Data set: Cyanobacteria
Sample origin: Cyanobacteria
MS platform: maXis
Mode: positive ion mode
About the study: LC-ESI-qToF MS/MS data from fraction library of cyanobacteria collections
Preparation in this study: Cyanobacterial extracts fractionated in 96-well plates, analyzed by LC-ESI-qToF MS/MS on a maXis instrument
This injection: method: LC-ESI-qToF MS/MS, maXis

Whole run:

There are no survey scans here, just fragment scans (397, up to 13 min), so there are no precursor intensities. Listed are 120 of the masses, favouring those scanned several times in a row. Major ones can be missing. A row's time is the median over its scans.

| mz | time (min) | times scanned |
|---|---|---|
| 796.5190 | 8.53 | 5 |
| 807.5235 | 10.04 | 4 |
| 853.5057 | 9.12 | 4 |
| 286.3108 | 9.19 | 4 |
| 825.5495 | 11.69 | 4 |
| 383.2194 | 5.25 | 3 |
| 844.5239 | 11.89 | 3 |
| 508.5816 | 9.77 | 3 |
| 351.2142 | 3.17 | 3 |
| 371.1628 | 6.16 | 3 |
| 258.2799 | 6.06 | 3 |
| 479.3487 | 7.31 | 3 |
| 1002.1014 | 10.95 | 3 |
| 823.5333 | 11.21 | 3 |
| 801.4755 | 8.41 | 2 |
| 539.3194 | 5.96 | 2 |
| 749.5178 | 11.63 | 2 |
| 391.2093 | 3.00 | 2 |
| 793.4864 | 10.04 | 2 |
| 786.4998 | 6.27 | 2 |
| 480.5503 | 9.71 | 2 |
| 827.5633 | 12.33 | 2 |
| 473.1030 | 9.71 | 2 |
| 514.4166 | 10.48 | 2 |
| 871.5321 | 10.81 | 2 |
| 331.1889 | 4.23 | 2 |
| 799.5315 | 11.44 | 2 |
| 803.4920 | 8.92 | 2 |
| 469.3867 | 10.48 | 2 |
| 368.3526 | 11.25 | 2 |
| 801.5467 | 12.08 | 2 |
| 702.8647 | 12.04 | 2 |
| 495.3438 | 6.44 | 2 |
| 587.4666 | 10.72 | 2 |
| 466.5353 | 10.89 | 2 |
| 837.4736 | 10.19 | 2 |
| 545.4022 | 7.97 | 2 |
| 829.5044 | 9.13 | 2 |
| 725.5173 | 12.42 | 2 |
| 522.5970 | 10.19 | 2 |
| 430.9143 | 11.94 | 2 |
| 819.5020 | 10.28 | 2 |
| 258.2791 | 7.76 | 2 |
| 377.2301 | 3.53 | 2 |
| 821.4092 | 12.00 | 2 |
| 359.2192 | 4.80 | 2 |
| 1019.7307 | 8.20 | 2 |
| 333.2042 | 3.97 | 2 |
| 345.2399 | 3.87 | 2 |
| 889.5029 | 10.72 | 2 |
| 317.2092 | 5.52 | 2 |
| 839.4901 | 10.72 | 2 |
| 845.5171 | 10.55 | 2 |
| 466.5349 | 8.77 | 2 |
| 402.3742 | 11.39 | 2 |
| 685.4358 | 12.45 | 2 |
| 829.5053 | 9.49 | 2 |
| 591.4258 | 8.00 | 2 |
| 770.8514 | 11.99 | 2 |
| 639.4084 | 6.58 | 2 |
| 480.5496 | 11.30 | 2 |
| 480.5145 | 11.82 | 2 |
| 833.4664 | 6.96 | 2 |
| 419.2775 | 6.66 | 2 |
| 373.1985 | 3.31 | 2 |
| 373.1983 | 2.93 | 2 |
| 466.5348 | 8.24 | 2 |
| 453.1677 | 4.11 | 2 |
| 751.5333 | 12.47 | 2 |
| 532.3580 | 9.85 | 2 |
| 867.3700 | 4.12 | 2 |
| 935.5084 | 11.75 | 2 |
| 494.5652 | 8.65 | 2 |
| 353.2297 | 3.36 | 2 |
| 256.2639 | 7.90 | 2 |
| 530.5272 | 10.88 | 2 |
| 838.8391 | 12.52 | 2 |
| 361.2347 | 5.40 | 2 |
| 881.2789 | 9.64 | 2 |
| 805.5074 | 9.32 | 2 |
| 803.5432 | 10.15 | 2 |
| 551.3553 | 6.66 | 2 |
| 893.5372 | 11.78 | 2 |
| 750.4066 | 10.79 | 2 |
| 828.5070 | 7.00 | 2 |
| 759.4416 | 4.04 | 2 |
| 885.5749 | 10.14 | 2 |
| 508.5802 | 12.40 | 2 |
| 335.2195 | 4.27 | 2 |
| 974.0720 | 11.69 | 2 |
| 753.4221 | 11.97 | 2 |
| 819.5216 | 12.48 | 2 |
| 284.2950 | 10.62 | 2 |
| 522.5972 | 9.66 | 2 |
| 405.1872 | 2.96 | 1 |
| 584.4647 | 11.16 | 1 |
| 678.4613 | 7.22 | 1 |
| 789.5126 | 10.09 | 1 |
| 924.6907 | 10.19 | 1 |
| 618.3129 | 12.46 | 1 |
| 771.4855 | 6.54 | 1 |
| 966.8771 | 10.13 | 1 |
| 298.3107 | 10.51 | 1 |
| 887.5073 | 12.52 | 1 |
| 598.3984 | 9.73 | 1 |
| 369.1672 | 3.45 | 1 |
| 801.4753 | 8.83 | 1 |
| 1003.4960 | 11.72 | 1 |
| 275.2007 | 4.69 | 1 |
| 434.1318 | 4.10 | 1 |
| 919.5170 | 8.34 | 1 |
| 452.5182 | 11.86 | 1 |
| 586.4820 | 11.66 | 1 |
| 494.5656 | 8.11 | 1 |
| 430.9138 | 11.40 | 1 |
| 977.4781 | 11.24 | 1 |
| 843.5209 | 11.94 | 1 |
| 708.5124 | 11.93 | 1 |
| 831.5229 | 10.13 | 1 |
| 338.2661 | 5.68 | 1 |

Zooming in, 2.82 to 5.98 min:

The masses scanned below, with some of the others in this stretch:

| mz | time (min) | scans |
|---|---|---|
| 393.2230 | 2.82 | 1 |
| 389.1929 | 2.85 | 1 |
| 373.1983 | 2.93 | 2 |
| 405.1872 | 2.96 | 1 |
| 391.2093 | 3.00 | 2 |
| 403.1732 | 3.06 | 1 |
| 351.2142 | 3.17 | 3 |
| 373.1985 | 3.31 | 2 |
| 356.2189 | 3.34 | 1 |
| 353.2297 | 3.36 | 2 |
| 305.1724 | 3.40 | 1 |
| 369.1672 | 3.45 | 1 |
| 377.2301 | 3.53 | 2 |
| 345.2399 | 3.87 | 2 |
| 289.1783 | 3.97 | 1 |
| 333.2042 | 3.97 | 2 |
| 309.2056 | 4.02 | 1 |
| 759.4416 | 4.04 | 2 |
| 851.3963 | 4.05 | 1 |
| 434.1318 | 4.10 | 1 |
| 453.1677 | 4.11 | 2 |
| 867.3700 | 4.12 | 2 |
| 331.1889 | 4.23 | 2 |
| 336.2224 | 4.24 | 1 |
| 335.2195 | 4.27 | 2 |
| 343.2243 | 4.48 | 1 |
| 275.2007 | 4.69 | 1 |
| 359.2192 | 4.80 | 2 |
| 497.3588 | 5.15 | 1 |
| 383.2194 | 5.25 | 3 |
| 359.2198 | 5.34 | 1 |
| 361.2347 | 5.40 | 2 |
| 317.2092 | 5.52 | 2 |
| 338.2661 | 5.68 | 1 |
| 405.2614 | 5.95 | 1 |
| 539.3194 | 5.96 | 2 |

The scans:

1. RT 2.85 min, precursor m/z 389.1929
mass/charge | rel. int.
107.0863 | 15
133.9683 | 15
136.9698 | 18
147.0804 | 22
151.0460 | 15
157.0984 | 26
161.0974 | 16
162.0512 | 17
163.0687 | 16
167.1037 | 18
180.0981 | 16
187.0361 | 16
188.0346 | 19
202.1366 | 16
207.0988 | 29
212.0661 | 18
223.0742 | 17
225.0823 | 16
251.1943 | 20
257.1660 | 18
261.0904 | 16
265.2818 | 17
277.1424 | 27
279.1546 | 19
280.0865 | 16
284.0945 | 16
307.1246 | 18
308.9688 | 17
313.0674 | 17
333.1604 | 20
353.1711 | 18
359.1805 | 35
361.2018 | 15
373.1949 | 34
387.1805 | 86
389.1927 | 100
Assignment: Best ion formula, uncertain: C20H30NaO6+.

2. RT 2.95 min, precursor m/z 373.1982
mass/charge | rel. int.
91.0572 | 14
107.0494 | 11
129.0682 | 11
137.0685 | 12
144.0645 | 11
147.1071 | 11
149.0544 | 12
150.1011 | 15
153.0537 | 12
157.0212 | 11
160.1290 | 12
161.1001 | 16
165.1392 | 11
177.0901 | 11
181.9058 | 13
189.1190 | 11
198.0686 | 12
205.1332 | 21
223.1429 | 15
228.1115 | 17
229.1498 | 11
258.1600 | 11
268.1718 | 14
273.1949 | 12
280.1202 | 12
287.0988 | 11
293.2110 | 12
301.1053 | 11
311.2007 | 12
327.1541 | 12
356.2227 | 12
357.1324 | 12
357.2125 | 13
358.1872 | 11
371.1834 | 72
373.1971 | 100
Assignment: Best ion formula, uncertain: C20H30NaO5+. This scan alone may not settle the call.

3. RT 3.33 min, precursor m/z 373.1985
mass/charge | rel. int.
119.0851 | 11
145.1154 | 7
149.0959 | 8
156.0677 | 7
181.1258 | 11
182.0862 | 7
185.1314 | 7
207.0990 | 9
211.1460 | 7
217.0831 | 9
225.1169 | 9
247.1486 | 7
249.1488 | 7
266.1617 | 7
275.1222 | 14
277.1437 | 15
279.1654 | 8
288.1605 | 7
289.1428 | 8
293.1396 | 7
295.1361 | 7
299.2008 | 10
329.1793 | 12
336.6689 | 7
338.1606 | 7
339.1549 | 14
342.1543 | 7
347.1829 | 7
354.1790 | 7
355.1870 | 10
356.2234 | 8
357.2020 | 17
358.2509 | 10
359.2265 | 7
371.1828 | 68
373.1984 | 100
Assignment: Best ion formula, uncertain: C20H30NaO5+.

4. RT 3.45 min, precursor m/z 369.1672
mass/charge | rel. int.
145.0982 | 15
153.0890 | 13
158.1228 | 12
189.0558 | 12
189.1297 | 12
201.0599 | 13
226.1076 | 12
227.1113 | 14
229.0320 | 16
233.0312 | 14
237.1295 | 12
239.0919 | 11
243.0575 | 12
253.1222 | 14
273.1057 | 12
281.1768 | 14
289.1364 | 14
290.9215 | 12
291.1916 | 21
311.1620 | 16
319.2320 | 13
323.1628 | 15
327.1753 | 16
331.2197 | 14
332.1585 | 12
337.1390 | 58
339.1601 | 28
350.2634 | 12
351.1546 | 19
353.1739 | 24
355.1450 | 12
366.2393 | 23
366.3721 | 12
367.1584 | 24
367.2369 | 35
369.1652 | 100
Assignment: Best ion formula, uncertain: C20H26NaO5+.

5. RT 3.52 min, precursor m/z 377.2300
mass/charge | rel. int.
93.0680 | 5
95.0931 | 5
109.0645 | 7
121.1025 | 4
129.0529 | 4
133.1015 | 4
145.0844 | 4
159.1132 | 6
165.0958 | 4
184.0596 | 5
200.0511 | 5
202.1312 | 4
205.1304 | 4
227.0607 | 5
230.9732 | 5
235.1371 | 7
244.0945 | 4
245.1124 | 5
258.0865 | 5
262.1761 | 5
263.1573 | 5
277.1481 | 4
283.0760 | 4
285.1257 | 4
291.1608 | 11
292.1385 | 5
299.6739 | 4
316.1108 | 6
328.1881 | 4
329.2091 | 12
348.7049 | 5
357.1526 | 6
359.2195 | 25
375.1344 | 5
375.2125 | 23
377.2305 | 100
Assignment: Best ion formula, uncertain: C20H34NaO5+.

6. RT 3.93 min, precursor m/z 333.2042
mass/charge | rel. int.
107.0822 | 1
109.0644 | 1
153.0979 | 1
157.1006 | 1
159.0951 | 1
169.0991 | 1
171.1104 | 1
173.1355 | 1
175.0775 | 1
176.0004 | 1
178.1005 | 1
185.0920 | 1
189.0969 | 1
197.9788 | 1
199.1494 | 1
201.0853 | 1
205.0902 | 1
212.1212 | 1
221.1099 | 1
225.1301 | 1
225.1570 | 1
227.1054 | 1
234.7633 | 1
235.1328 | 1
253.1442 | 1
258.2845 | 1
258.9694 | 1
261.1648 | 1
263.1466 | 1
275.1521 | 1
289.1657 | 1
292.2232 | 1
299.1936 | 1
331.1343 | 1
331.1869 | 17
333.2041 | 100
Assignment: Best ion formula, uncertain: C20H29O4+. This scan alone may not settle the call.

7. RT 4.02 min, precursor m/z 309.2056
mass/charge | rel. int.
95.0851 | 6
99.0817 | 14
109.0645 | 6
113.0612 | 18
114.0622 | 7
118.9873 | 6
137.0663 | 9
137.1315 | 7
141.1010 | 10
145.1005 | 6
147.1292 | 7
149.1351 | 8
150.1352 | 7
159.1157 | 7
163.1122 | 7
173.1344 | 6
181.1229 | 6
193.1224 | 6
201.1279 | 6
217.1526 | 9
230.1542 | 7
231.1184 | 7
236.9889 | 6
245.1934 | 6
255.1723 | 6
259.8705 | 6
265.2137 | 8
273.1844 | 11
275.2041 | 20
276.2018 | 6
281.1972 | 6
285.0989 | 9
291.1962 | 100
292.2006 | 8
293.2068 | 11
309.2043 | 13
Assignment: Best ion formula, uncertain: C18H29O4+. Estimated probability 0.81.
Assigned peaks:
- 95.0851 C7H11+
- 99.0817 C6H11O+
- 109.0645 C7H9O+
- 113.0612 C6H9O2+
- 137.1315 C10H17+
- 145.1005 C11H13+
- 159.1157 C12H15+
- 163.1122 C11H15O+
- 173.1344 C13H17+
- 181.1229 C11H17O2+
- 193.1224 C12H17O2+
- 255.1723 C18H23O+ (loss of 3 H2O)
- 265.2137 C17H29O2+ (loss of CO2)
- 273.1844 C18H25O2+ (loss of 2 H2O)
- 291.1962 C18H27O3+ (loss of H2O)
- 309.2043 precursor

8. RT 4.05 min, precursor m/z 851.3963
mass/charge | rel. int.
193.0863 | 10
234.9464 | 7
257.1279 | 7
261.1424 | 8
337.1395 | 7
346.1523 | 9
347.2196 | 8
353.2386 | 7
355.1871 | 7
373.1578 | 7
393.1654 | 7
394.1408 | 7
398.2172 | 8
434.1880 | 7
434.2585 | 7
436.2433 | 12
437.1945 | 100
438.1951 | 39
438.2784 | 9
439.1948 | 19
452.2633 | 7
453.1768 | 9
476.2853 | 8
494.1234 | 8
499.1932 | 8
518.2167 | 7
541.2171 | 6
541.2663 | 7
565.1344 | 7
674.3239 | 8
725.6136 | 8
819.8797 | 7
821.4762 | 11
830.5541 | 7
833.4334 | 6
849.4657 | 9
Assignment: Best ion formula, uncertain: C48H60NaO12+. This scan alone may not settle the call. Estimated probability 0.76.
Assigned peaks:
- 193.0863 C11H13O3+

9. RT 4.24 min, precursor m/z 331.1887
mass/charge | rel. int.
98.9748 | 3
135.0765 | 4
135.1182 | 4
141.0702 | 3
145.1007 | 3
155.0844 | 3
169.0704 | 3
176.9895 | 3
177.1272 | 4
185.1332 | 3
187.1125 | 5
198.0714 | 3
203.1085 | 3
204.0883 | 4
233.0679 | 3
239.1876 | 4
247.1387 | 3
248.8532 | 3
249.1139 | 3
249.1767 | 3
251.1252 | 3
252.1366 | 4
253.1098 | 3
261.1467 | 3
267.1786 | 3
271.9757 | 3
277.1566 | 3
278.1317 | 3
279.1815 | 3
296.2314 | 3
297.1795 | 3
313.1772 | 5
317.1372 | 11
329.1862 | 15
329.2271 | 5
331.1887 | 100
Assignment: Best ion formula, uncertain: C20H27O4+. This scan alone may not settle the call.

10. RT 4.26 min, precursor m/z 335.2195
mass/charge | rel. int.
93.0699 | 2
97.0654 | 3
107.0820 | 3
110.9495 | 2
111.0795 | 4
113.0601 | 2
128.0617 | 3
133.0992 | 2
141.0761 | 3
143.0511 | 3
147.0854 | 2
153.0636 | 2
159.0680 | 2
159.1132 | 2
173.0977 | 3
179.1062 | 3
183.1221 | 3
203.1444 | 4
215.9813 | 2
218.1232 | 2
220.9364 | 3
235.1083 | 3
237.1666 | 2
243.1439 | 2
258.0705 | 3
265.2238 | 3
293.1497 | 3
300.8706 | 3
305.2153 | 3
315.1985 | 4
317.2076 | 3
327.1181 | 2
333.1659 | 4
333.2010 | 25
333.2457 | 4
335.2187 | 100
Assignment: Best ion formula, uncertain: C20H31O4+. This scan alone may not settle the call.

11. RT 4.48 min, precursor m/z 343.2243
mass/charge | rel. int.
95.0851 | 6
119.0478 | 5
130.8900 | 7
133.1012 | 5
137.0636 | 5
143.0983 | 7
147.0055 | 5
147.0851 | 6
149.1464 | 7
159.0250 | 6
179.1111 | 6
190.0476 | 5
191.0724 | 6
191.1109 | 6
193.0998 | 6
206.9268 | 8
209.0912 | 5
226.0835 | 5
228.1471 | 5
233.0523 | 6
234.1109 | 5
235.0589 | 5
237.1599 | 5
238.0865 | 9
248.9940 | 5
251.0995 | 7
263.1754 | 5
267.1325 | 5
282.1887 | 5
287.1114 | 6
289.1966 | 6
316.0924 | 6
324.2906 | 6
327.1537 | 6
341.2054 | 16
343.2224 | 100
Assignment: Best ion formula, uncertain: C20H32NaO3+. Another ion of the same compound would help confirm this.

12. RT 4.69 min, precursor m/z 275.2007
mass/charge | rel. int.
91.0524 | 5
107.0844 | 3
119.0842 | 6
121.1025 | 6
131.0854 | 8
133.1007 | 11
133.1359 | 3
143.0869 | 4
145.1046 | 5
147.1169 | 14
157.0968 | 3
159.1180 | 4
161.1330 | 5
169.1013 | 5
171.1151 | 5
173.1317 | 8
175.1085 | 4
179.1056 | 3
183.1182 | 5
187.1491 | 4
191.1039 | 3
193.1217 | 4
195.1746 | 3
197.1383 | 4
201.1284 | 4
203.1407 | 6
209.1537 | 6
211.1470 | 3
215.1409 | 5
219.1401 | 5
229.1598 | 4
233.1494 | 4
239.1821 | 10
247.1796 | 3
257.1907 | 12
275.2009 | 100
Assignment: The ion is C18H27O2+. Estimated probability 0.99.
Assigned peaks:
- 91.0524 C7H7+
- 107.0844 C8H11+
- 119.0842 C9H11+
- 121.1025 C9H13+
- 131.0854 C10H11+
- 133.1007 C10H13+
- 143.0869 C11H11+
- 147.1169 C11H15+
- 159.1180 C12H15+
- 161.1330 C12H17+
- 171.1151 C13H15+
- 173.1317 C13H17+
- 179.1056 C11H15O2+ (loss of C7H12)
- 187.1491 C14H19+ (loss of C4H8O2)
- 193.1217 C12H17O2+ (loss of C6H10)
- 195.1746 C13H23O+ (loss of C5H4O)
- 201.1284 C14H17O+ (loss of C4H10O)
- 203.1407 C14H19O+ (loss of C4H8O)
- 209.1537 C13H21O2+ (loss of C5H6)
- 211.1470 C16H19+
- 215.1409 C15H19O+ (loss of C3H8O)
- 219.1401 C14H19O2+ (loss of C4H8)
- 229.1598 C16H21O+ (loss of C2H6O)
- 239.1821 C18H23+ (loss of 2 H2O)
- 257.1907 C18H25O+ (loss of H2O)
- 275.2009 precursor

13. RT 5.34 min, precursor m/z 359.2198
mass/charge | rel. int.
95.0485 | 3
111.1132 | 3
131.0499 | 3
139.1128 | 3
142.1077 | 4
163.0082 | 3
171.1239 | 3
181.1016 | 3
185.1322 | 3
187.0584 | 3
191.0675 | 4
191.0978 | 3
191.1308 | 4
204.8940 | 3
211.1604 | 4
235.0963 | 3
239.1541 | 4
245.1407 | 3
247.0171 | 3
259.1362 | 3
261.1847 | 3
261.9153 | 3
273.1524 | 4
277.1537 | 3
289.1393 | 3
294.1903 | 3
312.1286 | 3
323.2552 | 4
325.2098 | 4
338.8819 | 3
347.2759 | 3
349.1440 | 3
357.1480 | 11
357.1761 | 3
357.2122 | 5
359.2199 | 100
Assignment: Best ion formula, uncertain: C20H32NaO4+. This scan alone may not settle the call.

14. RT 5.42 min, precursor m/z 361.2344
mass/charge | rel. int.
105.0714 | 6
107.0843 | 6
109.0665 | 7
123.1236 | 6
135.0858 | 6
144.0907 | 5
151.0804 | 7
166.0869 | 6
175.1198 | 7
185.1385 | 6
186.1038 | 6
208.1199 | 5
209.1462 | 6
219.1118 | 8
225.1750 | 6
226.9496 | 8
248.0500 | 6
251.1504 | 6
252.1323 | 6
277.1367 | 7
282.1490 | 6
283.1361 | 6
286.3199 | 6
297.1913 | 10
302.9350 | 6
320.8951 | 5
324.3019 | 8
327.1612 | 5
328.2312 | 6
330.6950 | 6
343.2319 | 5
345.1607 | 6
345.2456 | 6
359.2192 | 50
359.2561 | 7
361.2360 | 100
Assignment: Best ion formula, uncertain: C20H34NaO4+.

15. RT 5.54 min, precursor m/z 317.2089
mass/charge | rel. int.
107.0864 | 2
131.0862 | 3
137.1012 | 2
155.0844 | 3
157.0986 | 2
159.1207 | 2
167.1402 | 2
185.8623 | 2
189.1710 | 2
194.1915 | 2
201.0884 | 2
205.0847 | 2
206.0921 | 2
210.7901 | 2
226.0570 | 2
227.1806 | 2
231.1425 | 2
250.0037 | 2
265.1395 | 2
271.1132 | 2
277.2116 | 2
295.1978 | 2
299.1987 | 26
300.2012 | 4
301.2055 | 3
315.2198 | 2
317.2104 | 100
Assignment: The ion is C20H29O3+. This scan alone may not settle the call. Estimated probability 0.93.
Assigned peaks:
- 107.0864 C8H11+
- 131.0862 C10H11+
- 155.0844 C12H11+
- 205.0847 C12H13O3+
- 227.1806 C17H23+ (loss of C3H6O3)
- 299.1987 C20H27O2+ (loss of H2O)
- 317.2104 precursor

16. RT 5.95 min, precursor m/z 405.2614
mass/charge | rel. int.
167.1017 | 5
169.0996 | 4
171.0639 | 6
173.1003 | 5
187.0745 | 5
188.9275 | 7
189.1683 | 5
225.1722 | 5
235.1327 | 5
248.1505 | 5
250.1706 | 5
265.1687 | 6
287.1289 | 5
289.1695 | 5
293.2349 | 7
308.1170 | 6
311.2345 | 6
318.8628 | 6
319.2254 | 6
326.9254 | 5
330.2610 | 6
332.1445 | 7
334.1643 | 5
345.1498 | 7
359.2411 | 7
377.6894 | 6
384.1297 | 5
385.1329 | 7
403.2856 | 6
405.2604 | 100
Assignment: Best ion formula, uncertain: C24H37O5+. Another ion of the same compound would help confirm this.

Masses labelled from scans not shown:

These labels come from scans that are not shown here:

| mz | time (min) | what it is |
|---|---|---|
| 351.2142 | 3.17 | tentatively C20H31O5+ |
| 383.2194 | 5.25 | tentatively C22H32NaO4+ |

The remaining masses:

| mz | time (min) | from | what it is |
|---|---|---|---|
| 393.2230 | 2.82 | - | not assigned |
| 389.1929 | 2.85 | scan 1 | tentatively C20H30NaO6+ |
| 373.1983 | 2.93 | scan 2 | tentatively C20H30NaO5+ |
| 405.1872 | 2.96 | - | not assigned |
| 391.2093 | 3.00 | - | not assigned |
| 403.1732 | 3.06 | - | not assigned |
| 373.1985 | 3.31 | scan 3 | tentatively C20H30NaO5+ |
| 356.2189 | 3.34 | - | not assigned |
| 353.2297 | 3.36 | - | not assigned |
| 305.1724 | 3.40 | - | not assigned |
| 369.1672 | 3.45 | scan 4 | tentatively C20H26NaO5+ |
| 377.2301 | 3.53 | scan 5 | tentatively C20H34NaO5+ |
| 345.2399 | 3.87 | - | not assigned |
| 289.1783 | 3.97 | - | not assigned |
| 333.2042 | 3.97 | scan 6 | tentatively C20H29O4+ |
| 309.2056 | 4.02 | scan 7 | tentatively C18H29O4+ |
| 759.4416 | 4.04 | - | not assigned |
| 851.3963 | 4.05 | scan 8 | tentatively C48H60NaO12+ |
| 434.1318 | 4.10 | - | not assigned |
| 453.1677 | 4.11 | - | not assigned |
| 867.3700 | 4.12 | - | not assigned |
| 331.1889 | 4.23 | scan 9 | tentatively C20H27O4+ |
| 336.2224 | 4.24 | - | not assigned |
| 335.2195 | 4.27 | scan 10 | tentatively C20H31O4+ |
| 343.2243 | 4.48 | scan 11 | tentatively C20H32NaO3+ |
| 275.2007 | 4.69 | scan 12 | C18H27O2+ |
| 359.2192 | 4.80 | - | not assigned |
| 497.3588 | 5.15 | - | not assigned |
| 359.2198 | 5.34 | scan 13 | tentatively C20H32NaO4+ |
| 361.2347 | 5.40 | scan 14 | tentatively C20H34NaO4+ |
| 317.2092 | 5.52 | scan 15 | probably C20H29O3+ |
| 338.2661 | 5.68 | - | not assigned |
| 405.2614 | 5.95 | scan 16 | tentatively C24H37O5+ |
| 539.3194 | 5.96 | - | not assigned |